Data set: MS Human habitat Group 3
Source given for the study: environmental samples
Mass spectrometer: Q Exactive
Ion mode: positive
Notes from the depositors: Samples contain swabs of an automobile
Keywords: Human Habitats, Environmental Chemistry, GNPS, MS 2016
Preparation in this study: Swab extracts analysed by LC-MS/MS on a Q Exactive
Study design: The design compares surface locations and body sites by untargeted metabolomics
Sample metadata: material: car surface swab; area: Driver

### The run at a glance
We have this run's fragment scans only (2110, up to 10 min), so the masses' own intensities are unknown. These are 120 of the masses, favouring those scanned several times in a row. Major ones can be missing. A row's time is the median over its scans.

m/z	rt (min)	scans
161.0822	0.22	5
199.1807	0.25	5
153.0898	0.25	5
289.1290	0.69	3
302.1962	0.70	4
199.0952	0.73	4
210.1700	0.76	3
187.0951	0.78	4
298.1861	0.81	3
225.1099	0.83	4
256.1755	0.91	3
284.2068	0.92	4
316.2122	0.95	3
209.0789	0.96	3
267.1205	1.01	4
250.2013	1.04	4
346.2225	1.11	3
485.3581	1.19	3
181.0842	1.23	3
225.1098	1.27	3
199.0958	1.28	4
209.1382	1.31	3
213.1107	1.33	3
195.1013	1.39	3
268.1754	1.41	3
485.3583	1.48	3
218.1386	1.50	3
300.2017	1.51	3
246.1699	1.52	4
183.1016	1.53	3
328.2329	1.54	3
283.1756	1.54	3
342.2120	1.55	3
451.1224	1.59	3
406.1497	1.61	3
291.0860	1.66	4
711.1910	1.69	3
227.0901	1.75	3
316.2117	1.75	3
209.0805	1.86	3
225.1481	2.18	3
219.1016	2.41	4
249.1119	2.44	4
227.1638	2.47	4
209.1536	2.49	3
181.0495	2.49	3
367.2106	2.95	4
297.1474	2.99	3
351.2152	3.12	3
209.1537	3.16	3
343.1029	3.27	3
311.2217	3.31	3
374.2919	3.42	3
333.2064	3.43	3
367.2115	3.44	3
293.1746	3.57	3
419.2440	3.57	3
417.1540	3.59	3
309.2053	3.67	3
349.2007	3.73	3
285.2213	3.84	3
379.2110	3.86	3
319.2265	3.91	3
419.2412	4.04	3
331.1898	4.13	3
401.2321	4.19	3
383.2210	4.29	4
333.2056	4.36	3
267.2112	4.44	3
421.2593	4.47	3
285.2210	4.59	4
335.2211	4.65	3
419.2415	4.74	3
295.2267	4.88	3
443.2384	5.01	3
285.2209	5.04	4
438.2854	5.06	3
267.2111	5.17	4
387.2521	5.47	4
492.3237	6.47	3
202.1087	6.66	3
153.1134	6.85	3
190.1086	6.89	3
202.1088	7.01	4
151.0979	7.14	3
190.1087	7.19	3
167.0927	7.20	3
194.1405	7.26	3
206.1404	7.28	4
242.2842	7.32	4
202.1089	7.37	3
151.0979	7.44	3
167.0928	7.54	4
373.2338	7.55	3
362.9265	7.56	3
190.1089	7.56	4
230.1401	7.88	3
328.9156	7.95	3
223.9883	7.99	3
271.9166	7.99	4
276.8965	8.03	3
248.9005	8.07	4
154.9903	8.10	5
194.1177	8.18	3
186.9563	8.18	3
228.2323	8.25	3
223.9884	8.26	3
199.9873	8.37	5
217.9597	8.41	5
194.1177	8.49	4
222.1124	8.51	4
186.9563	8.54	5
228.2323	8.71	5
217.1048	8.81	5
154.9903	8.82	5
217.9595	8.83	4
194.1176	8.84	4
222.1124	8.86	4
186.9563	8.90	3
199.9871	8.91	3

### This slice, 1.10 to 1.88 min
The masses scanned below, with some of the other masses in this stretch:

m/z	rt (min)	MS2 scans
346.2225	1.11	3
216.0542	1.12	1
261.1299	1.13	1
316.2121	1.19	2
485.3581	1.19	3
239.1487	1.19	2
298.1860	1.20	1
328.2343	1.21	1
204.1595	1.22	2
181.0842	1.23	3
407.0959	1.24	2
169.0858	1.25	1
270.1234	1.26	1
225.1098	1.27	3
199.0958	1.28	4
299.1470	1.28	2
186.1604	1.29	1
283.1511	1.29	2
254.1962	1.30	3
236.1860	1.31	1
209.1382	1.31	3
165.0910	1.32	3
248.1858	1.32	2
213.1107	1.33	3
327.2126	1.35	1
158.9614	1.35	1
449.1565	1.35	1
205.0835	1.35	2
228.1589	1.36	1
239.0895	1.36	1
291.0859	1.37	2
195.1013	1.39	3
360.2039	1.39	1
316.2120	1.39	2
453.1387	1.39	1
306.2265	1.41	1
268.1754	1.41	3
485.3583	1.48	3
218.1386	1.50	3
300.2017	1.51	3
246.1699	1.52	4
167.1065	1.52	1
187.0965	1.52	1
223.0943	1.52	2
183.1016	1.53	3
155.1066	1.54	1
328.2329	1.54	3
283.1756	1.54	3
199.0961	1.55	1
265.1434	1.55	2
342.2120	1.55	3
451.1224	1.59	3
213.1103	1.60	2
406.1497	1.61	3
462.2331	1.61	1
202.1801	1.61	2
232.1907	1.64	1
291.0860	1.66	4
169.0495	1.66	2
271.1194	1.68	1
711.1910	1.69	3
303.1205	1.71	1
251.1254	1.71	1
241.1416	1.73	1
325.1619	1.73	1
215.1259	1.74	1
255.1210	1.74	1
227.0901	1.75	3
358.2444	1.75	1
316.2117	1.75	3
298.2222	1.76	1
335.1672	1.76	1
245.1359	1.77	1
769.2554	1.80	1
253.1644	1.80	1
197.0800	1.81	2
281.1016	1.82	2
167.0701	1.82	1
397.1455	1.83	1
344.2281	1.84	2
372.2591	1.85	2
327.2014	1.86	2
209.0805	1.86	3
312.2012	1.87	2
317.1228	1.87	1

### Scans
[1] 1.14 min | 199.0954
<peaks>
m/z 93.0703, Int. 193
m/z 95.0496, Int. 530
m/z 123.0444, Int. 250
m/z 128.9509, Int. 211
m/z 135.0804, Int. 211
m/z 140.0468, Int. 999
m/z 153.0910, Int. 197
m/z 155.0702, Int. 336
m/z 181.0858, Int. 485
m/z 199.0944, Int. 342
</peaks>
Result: Ion C10H15O4+, likely [M+H]+ of C10H14O4; structure open. A better scan would help confirm this.
Assigned peaks: 93.0703 = C7H9+; 95.0496 = C6H7O+; 123.0444 = C7H7O2+ loss of C3H8O2; 135.0804 = C9H11O+ loss of CH2O2 + H2O; 140.0468 = C7H8O3+•; 153.0910 = C9H13O2+ loss of CH2O2; 155.0702 = C8H11O3+ loss of C2H4O; 181.0858 = C10H13O3+ loss of H2O; 199.0944 = C10H15O4+ (precursor)

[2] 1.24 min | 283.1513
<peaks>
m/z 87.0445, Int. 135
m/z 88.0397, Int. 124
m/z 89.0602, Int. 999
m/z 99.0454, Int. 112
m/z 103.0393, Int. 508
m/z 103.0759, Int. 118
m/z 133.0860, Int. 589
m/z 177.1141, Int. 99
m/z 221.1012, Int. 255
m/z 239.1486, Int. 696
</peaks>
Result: Low-mass fragments fit 133.0860 C6H13O3+, 103.0759 C5H11O2+, 103.0393 C4H7O3+, 89.0602 C4H9O2+, 88.0397 C3H6NO2+, 87.0445 C4H7O2+. Often a marker: 133.0860 (polyethylene glycol unit), 89.0602 (polyethylene glycol unit); isomers are possible.

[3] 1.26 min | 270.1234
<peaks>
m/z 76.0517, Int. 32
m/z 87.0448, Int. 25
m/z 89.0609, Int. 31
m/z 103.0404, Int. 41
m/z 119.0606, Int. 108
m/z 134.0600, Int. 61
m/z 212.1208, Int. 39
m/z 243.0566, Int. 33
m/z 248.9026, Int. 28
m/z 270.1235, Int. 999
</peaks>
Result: Best ion formula, uncertain: C15H16N3O2+.

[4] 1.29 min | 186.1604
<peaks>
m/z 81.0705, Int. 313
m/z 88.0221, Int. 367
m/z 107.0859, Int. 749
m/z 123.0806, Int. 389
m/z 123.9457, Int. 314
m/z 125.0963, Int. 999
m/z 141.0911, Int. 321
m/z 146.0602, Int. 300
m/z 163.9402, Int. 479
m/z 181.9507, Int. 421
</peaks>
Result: Low-mass fragments fit 125.0963 C8H13O+, 81.0705 C6H9+.

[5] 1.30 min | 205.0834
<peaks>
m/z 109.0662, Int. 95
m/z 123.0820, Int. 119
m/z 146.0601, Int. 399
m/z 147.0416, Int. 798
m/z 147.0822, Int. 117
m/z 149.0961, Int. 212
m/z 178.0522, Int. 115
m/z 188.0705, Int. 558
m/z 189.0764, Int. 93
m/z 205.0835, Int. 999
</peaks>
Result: The ion is C10H14NaO3+. This ion alone may not settle the call.

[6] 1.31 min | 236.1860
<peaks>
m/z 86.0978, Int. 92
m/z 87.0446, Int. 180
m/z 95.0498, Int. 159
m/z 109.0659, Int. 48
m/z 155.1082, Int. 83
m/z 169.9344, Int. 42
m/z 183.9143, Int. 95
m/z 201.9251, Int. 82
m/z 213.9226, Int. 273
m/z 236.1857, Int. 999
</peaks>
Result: Best ion formula, uncertain: C11H26NO4+. A better scan would help confirm this.

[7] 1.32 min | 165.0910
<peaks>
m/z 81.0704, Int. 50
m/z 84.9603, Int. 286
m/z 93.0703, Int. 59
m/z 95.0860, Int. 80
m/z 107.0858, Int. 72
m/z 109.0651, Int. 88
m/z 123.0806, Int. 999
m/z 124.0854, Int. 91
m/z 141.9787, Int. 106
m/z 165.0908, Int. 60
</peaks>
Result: Ion C10H13O2+, likely [M+H]+ of C10H12O2; structure open.
Assigned peaks: 81.0704 = C6H9+ loss of C4H4O2; 93.0703 = C7H9+ loss of C3H4O2; 95.0860 = C7H11+ loss of C3H2O2; 107.0858 = C8H11+ loss of C2H2O2; 109.0651 = C7H9O+ loss of C3H4O; 123.0806 = C8H11O+ loss of C2H2O; 165.0908 = C10H13O2+ (precursor)

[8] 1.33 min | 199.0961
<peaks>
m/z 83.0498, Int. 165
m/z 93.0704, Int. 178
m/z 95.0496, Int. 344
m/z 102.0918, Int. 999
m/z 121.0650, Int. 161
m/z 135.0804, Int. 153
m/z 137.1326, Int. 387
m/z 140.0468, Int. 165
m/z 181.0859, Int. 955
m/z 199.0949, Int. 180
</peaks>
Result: Ion C10H15O4+, likely [M+H]+ of C10H14O4; structure open.
Assigned peaks: 83.0498 = C5H7O+; 93.0704 = C7H9+; 95.0496 = C6H7O+; 121.0650 = C8H9O+ loss of C2H6O3; 135.0804 = C9H11O+ loss of CH2O2 + H2O; 140.0468 = C7H8O3+•; 181.0859 = C10H13O3+ loss of H2O; 199.0949 = C10H15O4+ (precursor)

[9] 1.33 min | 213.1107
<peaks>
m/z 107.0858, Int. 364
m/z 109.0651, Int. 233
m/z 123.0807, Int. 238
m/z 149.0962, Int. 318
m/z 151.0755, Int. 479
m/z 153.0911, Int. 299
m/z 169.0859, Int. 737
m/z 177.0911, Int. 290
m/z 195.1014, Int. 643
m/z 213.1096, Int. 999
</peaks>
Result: Best ion formula, uncertain: C9H18NaO4+. The call may need more than this one scan.

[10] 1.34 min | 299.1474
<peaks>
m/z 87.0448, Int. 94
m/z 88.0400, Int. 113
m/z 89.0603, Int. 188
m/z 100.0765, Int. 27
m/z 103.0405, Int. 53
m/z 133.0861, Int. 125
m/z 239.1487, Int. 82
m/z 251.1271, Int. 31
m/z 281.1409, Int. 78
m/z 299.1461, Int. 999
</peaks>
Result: Best ion formula, uncertain: C13H24NaO6+. A better scan would help confirm this.
Assigned peaks: 87.0448 = C4H7O2+; 89.0603 = C4H9O2+; 133.0861 = C6H13O3+; 239.1487 = C10H23O6+ loss of C3HNa; 299.1461 = C13H24NaO6+ (precursor)

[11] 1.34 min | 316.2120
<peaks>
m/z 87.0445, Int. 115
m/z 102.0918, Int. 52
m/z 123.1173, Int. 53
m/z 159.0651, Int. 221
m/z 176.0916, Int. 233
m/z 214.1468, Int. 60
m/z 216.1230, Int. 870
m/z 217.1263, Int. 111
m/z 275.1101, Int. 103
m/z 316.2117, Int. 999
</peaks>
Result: [M+H]+ of C16H29NO5; best candidate, uncertain: COC(=O)CCC(=O)OCCN1C(C)(C)CC(O)CC1(C)C.
Structure candidates for C16H29NO5 [M+H]+, most likely first: COC(=O)CCC(=O)OCCN1C(C)(C)CC(O)CC1(C)C 63%; C=C(CC(=O)OC)OOCCN1C(C)(C)CC(O)CC1(C)C 6%; COC(=O)CCC(=O)OCCN1C(C)(C)CCC(O)C1(C)C 3%; none of these 28%
Assigned peaks: 87.0445 = C4H7O2+; 102.0918 = C5H12NO+; 123.1173 = C9H15+; 159.0651 = C7H11O4+; 176.0916 = C7H14NO4+; 216.1230 = C10H18NO4+; 316.2117 = C16H30NO5+ (precursor)

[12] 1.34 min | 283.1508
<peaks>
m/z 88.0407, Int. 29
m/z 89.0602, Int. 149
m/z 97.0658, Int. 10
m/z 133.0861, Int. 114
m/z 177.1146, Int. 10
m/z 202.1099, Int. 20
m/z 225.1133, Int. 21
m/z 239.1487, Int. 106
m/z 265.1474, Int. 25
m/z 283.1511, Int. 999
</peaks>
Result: Best ion formula, uncertain: C13H24NaO5+. A better scan would help confirm this.
Assigned peaks: 89.0602 = C4H9O2+; 97.0658 = C6H9O+; 133.0861 = C6H13O3+; 283.1511 = C13H24NaO5+ (precursor)

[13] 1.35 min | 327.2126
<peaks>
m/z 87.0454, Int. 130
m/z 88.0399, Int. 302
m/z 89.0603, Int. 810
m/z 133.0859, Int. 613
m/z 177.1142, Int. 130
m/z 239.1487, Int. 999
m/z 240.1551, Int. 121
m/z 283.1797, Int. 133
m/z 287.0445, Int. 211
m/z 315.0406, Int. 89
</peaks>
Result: Ion C13H31N2O7+, likely [M+NH4]+ of C13H27NO7; structure open.
Assigned peaks: 88.0399 = C3H6NO2+; 89.0603 = C4H9O2+; 133.0859 = C6H13O3+; 177.1142 = C11H15NO+•; 239.1487 = C10H23O6+ loss of C3H8N2O

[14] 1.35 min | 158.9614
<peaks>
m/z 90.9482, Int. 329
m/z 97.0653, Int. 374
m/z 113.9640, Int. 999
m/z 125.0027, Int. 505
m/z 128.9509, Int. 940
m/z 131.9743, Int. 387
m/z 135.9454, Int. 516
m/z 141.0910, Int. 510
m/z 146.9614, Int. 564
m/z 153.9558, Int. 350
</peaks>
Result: Reads as salt cluster ion.

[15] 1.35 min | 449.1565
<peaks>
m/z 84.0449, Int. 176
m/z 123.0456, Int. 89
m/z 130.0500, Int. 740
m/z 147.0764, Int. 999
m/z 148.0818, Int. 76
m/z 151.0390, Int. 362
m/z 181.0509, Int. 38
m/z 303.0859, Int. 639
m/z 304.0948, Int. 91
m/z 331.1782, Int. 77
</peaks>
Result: Ion C21H25N2O9+, likely [M+H]+ of C21H24N2O9; structure open.
Structure candidates for C21H24N2O9 [M+H]+, most likely first: NC(=O)CCC(NCc1c(O)cc(O)c2c1OC(c1ccc(O)c(O)c1)C(O)C2)C(=O)O (in silico) 15%; none of these 85%
Assigned peaks: 84.0449 = C4H6NO+; 130.0500 = C5H8NO3+; 147.0764 = C5H11N2O3+; 151.0390 = C8H7O3+; 303.0859 = C16H15O6+

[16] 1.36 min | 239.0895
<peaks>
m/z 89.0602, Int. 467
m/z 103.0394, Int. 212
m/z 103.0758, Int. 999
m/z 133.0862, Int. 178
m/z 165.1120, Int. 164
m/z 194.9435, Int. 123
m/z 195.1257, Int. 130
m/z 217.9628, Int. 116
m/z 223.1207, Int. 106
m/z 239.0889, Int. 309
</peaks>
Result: Ion C10H16NaO5+, likely [M+Na]+ of C10H16O5; structure open. A better scan would help confirm this.
Assigned peaks: 89.0602 = C4H9O2+; 103.0394 = C4H7O3+; 103.0758 = C5H11O2+; 133.0862 = C6H13O3+; 239.0889 = C10H16NaO5+ (precursor)

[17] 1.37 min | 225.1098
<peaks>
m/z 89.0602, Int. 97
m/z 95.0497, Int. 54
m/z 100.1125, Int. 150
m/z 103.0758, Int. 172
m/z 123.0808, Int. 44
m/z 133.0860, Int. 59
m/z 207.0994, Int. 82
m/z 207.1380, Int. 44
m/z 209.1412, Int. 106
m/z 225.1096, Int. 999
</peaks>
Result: Ion C10H18NaO4+, likely [M+Na]+ of C10H18O4; structure open.
Assigned peaks: 89.0602 = C4H9O2+; 95.0497 = C6H7O+; 103.0758 = C5H11O2+; 123.0808 = C8H11O+; 133.0860 = C6H13O3+ loss of C4H5NaO; 207.0994 = C10H16NaO3+ loss of H2O; 225.1096 = C10H18NaO4+ (precursor)

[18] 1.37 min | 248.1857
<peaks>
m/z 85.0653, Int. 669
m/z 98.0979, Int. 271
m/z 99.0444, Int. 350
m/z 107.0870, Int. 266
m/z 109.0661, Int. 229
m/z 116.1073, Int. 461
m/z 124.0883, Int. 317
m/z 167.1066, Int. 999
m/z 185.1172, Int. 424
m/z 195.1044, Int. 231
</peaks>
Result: Best ion formula, uncertain: C12H26NO4+.
Assigned peaks: 85.0653 = C5H9O+; 99.0444 = C5H7O2+; 167.1066 = C10H15O2+; 185.1172 = C10H17O3+

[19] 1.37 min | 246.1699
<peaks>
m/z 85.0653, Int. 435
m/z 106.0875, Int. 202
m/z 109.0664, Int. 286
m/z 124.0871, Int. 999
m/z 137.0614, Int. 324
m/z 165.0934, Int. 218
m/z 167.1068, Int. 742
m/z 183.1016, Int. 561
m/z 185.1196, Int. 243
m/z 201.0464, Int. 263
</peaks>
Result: Best ion formula, uncertain: C12H24NO4+.

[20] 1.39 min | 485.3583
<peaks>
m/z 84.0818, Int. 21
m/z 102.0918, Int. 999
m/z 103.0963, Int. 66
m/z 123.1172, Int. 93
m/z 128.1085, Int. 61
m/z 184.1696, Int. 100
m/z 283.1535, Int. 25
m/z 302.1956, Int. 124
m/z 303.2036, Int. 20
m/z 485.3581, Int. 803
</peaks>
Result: [M+H]+ of C26H48N2O6, probably CC1(C)CC(OC(=O)CCC(=O)OC2CC(C)(C)N(CCO)C(C)(C)C2)CC(C)(C)N1CCO.
Structure candidates for C26H48N2O6 [M+H]+, most likely first: CC1(C)CC(OC(=O)CCC(=O)OC2CC(C)(C)N(CCO)C(C)(C)C2)CC(C)(C)N1CCO 72%; CCON1C(C)(C)CC(OC(=O)CCC(=O)OC2CC(C)(C)N(OCC)C(C)(C)C2)CC1(C)C 4%; none of these 24%
Assigned peaks: 102.0918 = C5H12NO+; 123.1172 = C9H15+; 184.1696 = C11H22NO+ (*C1CC(C)(C)N(CCO)C(C)(C)C1); 302.1956 = C15H28NO5+ (*OC(=O)CCC(=O)OC1CC(C)(C)N(CCO)C(C)(C)C1); 485.3581 = C26H49N2O6+ (precursor)

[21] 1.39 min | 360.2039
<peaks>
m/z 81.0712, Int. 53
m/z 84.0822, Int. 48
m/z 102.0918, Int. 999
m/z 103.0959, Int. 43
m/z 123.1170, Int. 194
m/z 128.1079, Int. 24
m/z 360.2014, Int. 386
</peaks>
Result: Low-mass fragments fit 123.1170 C9H15+, 102.0918 C5H12NO+.

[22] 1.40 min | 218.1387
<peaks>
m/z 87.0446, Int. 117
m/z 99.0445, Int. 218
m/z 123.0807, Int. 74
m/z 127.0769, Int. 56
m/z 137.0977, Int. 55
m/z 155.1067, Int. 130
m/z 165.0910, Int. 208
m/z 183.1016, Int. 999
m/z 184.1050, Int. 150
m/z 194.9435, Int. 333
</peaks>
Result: Ion C10H20NO4+, likely [M+NH4]+ of C10H16O4; structure open. A better scan would help confirm this.
Structure candidates for C10H16O4 [M+NH4]+, most likely first: 6,9-dioxo-decanoic acid, CC(=O)CCC(=O)CCCCC(=O)O 21%; none of these 79%
Assigned peaks: 87.0446 = C4H7O2+; 99.0445 = C5H7O2+; 123.0807 = C8H11O+; 155.1067 = C9H15O2+ loss of CH5NO2; 165.0910 = C10H13O2+ loss of 2 H2O + NH3; 183.1016 = C10H15O3+ loss of H2O + NH3

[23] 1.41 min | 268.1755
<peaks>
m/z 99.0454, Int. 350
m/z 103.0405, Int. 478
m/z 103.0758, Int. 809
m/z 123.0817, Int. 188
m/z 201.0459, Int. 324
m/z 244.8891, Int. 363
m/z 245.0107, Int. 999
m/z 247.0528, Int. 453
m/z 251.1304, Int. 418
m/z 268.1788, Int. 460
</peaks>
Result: Best ion formula, uncertain: C11H26NO6+. A better scan would help confirm this.

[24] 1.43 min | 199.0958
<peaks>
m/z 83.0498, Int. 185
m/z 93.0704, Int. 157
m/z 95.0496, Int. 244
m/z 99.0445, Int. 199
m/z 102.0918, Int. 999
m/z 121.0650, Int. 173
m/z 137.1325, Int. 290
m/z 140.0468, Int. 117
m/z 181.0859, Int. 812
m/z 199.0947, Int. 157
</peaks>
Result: Ion C10H15O4+, likely [M+H]+ of C10H14O4; structure open.
Assigned peaks: 83.0498 = C5H7O+; 93.0704 = C7H9+; 95.0496 = C6H7O+; 99.0445 = C5H7O2+; 121.0650 = C8H9O+ loss of C2H6O3; 140.0468 = C7H8O3+•; 181.0859 = C10H13O3+ loss of H2O; 199.0947 = C10H15O4+ (precursor)

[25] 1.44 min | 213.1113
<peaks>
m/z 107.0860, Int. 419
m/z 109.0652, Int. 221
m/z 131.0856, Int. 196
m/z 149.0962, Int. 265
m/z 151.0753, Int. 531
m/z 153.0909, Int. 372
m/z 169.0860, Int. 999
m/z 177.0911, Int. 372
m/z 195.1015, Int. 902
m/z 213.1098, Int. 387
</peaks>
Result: Ion C11H17O4+, likely [M+H]+ of C11H16O4; structure open. A better scan would help confirm this.
Structure candidates for C11H16O4 [M+H]+, most likely first: Piterrione D, CC(=O)CCC1=C(CC(C)O)C(=O)OC1 11%; 6,7-dihydroxy-2-propyl-2,4-octadien-4-olide, CCCC1=CC(=CC(O)C(C)O)OC1=O 3%; none of these 86%
Assigned peaks: 107.0860 = C8H11+; 109.0652 = C7H9O+; 131.0856 = C10H11+; 149.0962 = C10H13O+ loss of CH2O2 + H2O; 151.0753 = C9H11O2+ loss of C2H6O2; 153.0909 = C9H13O2+ loss of C2H4O2; 169.0860 = C9H13O3+ loss of C2H4O; 177.0911 = C11H13O2+ loss of 2 H2O; 195.1015 = C11H15O3+ loss of H2O; 213.1098 = C11H17O4+ (precursor)

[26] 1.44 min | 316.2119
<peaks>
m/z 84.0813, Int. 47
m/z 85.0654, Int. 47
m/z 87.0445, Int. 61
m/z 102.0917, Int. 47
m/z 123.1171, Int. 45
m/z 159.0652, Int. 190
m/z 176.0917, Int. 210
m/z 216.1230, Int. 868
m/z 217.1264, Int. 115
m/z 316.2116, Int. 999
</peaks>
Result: [M+H]+ of C16H29NO5; best candidate, uncertain: COC(=O)CCC(=O)OCCN1C(C)(C)CC(O)CC1(C)C.
Structure candidates for C16H29NO5 [M+H]+, most likely first: COC(=O)CCC(=O)OCCN1C(C)(C)CC(O)CC1(C)C 64%; C=C(CC(=O)OC)OOCCN1C(C)(C)CC(O)CC1(C)C 6%; COC(=O)CCC(=O)OCCN1C(C)(C)CCC(O)C1(C)C 3%; none of these 27%
Assigned peaks: 84.0813 = C5H10N+; 85.0654 = C5H9O+; 87.0445 = C4H7O2+; 102.0917 = C5H12NO+; 123.1171 = C9H15+; 159.0652 = C7H11O4+; 176.0917 = C7H14NO4+; 216.1230 = C10H18NO4+; 316.2116 = C16H30NO5+ (precursor)

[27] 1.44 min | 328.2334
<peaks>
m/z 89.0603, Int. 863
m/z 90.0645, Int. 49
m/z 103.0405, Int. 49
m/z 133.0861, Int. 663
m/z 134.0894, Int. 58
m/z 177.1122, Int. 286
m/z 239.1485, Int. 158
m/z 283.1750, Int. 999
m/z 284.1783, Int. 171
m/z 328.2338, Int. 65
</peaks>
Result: [M+NH4]+ of C14H30O7; best candidate, uncertain: CCOCCOCCOCCOCCOCCOCCO. Class: Organooxygen compounds.
Structure candidates for C14H30O7 [M+NH4]+, most likely first: CCOCCOCCOCCOCCOCCOCCO 62%; none of these 38%
Assigned peaks: 89.0603 = C4H9O2+; 133.0861 = C6H13O3+; 177.1122 = C8H17O4+; 239.1485 = C10H23O6+ loss of C4H11NO; 283.1750 = C12H27O7+ loss of C2H7N; 328.2338 = C14H34NO7+ (precursor)

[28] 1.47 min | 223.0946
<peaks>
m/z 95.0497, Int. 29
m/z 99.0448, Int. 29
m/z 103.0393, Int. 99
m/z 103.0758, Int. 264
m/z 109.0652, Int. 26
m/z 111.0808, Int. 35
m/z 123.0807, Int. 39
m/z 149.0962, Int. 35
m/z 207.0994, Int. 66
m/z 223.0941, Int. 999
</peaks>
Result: Comes out with scan 22, and together they fit one molecule, C10H16O4, as [M+NH4]+ there and [M+Na]+ here. The ion is then C10H16NaO4+.
Assigned peaks: 95.0497 = C6H7O+; 99.0448 = C5H7O2+; 103.0393 = C4H7O3+; 103.0758 = C5H11O2+; 109.0652 = C7H9O+; 111.0808 = C7H11O+; 123.0807 = C8H11O+; 149.0962 = C10H13O+; 223.0941 = C10H16NaO4+ (precursor)

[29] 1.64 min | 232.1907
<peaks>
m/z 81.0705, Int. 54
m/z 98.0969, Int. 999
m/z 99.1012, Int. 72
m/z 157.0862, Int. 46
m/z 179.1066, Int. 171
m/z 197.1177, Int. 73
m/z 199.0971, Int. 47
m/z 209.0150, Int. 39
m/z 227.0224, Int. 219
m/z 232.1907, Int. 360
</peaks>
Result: Ion C12H26NO3+, likely [M+H]+ of C12H25NO3; structure open.
Assigned peaks: 81.0705 = C6H9+; 98.0969 = C6H12N+; 232.1907 = C12H26NO3+ (precursor)

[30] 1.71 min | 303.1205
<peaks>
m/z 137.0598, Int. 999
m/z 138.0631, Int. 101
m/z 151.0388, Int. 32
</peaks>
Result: Candidate ion formulas, none certain: C15H20NaO5+ 0.16.

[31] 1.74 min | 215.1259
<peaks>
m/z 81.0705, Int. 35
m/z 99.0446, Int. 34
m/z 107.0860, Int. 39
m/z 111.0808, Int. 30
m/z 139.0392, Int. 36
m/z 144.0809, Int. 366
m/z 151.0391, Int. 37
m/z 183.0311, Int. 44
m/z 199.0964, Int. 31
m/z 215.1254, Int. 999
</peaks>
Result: No annotation.

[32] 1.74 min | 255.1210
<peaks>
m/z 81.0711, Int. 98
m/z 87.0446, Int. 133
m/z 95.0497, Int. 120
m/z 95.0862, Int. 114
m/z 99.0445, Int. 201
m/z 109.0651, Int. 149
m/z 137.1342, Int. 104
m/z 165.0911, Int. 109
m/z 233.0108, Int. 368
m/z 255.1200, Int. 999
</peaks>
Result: Low-mass fragments fit 99.0445 C5H7O2+, 95.0862 C7H11+, 87.0446 C4H7O2+.

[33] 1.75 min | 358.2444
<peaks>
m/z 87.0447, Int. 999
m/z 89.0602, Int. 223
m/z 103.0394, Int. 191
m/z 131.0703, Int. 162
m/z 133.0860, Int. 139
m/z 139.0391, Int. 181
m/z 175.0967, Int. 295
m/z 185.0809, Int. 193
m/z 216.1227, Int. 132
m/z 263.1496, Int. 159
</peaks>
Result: Low-mass fragments fit 139.0391 C7H7O3+, 133.0860 C6H13O3+, 131.0703 C6H11O3+, 103.0394 C4H7O3+, 89.0602 C4H9O2+, 87.0447 C4H7O2+. Often a marker: 89.0602 (polyethylene glycol unit); isomers are possible.

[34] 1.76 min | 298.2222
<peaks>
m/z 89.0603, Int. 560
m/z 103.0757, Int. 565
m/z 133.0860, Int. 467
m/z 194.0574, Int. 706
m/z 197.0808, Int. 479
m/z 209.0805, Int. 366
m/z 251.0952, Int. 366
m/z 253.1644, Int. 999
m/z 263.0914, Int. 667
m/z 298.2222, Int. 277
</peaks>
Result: The ion is C13H32NO6+. A better scan would help confirm this. Some main peaks are unassigned, so the spectrum may be mixed.

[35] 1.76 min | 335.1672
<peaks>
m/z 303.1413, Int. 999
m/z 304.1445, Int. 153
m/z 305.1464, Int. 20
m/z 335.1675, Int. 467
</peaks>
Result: Candidate ion formulas, none certain: C19H27O3S+ 0.36. Neutral losses: CH4O to 303.1413.

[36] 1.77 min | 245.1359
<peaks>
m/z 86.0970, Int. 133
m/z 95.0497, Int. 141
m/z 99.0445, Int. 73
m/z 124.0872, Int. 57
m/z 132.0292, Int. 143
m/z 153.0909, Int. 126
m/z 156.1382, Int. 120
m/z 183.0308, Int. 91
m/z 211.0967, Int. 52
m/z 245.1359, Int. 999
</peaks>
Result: Low-mass fragments fit 124.0872 C6H10N3+, 86.0970 C5H12N+. Often a marker: 86.0970 (leucine or isoleucine immonium); isomers are possible.

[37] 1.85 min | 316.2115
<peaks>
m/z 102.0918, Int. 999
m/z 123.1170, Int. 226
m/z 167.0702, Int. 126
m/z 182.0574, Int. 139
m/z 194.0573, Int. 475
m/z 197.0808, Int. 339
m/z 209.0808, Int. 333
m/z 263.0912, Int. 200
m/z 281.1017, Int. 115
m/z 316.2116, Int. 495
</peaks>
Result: The ion is C16H30NO5+. A better scan would help confirm this.

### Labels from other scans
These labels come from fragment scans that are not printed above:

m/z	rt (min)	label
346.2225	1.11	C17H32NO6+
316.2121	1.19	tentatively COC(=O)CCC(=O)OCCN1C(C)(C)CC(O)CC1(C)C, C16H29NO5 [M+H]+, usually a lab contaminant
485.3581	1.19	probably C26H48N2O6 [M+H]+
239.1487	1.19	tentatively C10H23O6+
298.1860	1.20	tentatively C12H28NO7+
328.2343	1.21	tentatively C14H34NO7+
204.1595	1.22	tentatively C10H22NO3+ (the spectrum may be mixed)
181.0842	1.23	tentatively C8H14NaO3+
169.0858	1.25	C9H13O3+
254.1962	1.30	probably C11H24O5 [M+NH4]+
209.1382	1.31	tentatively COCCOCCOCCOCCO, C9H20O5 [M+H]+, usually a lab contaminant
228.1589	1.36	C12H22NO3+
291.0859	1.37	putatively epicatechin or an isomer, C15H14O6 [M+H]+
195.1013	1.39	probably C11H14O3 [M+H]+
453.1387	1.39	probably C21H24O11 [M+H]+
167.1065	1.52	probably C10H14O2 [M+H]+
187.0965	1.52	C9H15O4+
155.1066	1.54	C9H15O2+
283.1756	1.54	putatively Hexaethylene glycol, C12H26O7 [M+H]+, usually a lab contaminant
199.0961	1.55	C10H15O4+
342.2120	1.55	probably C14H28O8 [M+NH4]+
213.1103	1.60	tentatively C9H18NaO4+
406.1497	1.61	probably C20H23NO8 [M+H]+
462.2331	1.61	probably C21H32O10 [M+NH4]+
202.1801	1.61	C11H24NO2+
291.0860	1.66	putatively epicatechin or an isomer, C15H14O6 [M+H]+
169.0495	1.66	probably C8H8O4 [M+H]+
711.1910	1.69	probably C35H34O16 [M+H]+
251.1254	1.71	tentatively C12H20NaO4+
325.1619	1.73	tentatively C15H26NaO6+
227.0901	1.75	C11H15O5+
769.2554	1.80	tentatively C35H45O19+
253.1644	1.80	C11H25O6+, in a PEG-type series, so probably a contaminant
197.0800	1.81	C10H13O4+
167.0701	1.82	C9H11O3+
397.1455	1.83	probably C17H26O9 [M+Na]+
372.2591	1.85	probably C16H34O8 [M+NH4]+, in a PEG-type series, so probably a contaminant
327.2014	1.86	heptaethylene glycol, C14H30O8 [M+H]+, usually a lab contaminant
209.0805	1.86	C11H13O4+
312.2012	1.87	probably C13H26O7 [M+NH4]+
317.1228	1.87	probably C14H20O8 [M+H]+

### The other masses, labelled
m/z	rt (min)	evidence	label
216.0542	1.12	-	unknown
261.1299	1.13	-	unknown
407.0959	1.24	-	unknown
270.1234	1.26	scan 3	tentatively C15H16N3O2+
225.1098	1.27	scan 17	probably C10H18O4 [M+Na]+
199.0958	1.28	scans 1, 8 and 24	probably C10H14O4 [M+H]+
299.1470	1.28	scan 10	tentatively C13H24NaO6+
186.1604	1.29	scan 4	unknown
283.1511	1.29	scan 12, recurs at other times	tentatively C13H24NaO5+ (perhaps background, or a peak's tail)
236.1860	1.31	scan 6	tentatively C11H26NO4+
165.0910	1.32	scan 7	probably C10H12O2 [M+H]+
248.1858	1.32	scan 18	tentatively C12H26NO4+
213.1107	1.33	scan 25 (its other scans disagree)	probably C11H16O4 [M+H]+
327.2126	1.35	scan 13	probably C13H27NO7 [M+NH4]+
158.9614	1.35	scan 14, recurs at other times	probably a salt cluster ion (perhaps background, or a peak's tail)
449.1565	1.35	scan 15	probably C21H24N2O9 [M+H]+
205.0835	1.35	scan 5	probably C10H14NaO3+
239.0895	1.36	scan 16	probably C10H16O5 [M+Na]+
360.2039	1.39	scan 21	unknown
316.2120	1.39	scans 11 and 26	tentatively COC(=O)CCC(=O)OCCN1C(C)(C)CC(O)CC1(C)C, C16H29NO5 [M+H]+, usually a lab contaminant
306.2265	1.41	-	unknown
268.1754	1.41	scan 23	tentatively C11H26NO6+
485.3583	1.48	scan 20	likely CC1(C)CC(OC(=O)CCC(=O)OC2CC(C)(C)N(CCO)C(C)(C)C2)CC(C)(C)N1CCO, C26H48N2O6 [M+H]+, usually a lab contaminant
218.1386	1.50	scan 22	probably C10H16O4 [M+NH4]+
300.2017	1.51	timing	probably [M+NH4]+ of the molecule that gives 283.1756 (putatively Hexaethylene glycol), usually a lab contaminant
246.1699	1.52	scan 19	tentatively C12H24NO4+
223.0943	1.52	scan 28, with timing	probably [M+Na]+ of the molecule that gives 218.1386 (C10H16O4)
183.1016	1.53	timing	probably [M+H-H2O]+ of the molecule that gives 218.1386 (C10H16O4)
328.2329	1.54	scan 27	tentatively CCOCCOCCOCCOCCOCCOCCO, C14H30O7 [M+NH4]+, usually a lab contaminant
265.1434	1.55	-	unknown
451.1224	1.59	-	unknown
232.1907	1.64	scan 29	probably C12H25NO3 [M+H]+
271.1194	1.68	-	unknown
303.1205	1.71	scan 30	unknown
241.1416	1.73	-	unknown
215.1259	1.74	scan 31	unknown
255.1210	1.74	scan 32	unknown
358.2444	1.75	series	probably a PEG-type polymer or detergent, one of a series 44.026 Da apart in neutral mass
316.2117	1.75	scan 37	probably C16H30NO5+
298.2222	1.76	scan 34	probably C13H32NO6+ (the spectrum may be mixed), in a PEG-type series, so probably a contaminant
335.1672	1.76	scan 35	unknown
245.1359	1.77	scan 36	unknown
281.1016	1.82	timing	probably [M+H-2H2O]+ of the molecule that gives 317.1228 (C14H20O8)
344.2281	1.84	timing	probably [M+NH4]+ of the molecule that gives 327.2014 (heptaethylene glycol), usually a lab contaminant

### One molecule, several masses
- At 1.50 min, 3 masses probably come from one molecule, C10H16O4: 218.1386 [M+NH4]+, 223.0943 [M+Na]+ and 183.1016 [M+H-H2O]+.
- At 1.54 min, 2 masses probably come from one molecule, putatively Hexaethylene glycol (C12H26O7), usually a lab contaminant: 283.1756 [M+H]+ and 300.2017 [M+NH4]+.
- At 1.86 min, 2 masses probably come from one molecule, heptaethylene glycol (C14H30O8), usually a lab contaminant: 327.2014 [M+H]+ and 344.2281 [M+NH4]+.
- At 1.87 min, 2 masses probably come from one molecule, C14H20O8: 317.1228 [M+H]+ and 281.1016 [M+H-2H2O]+.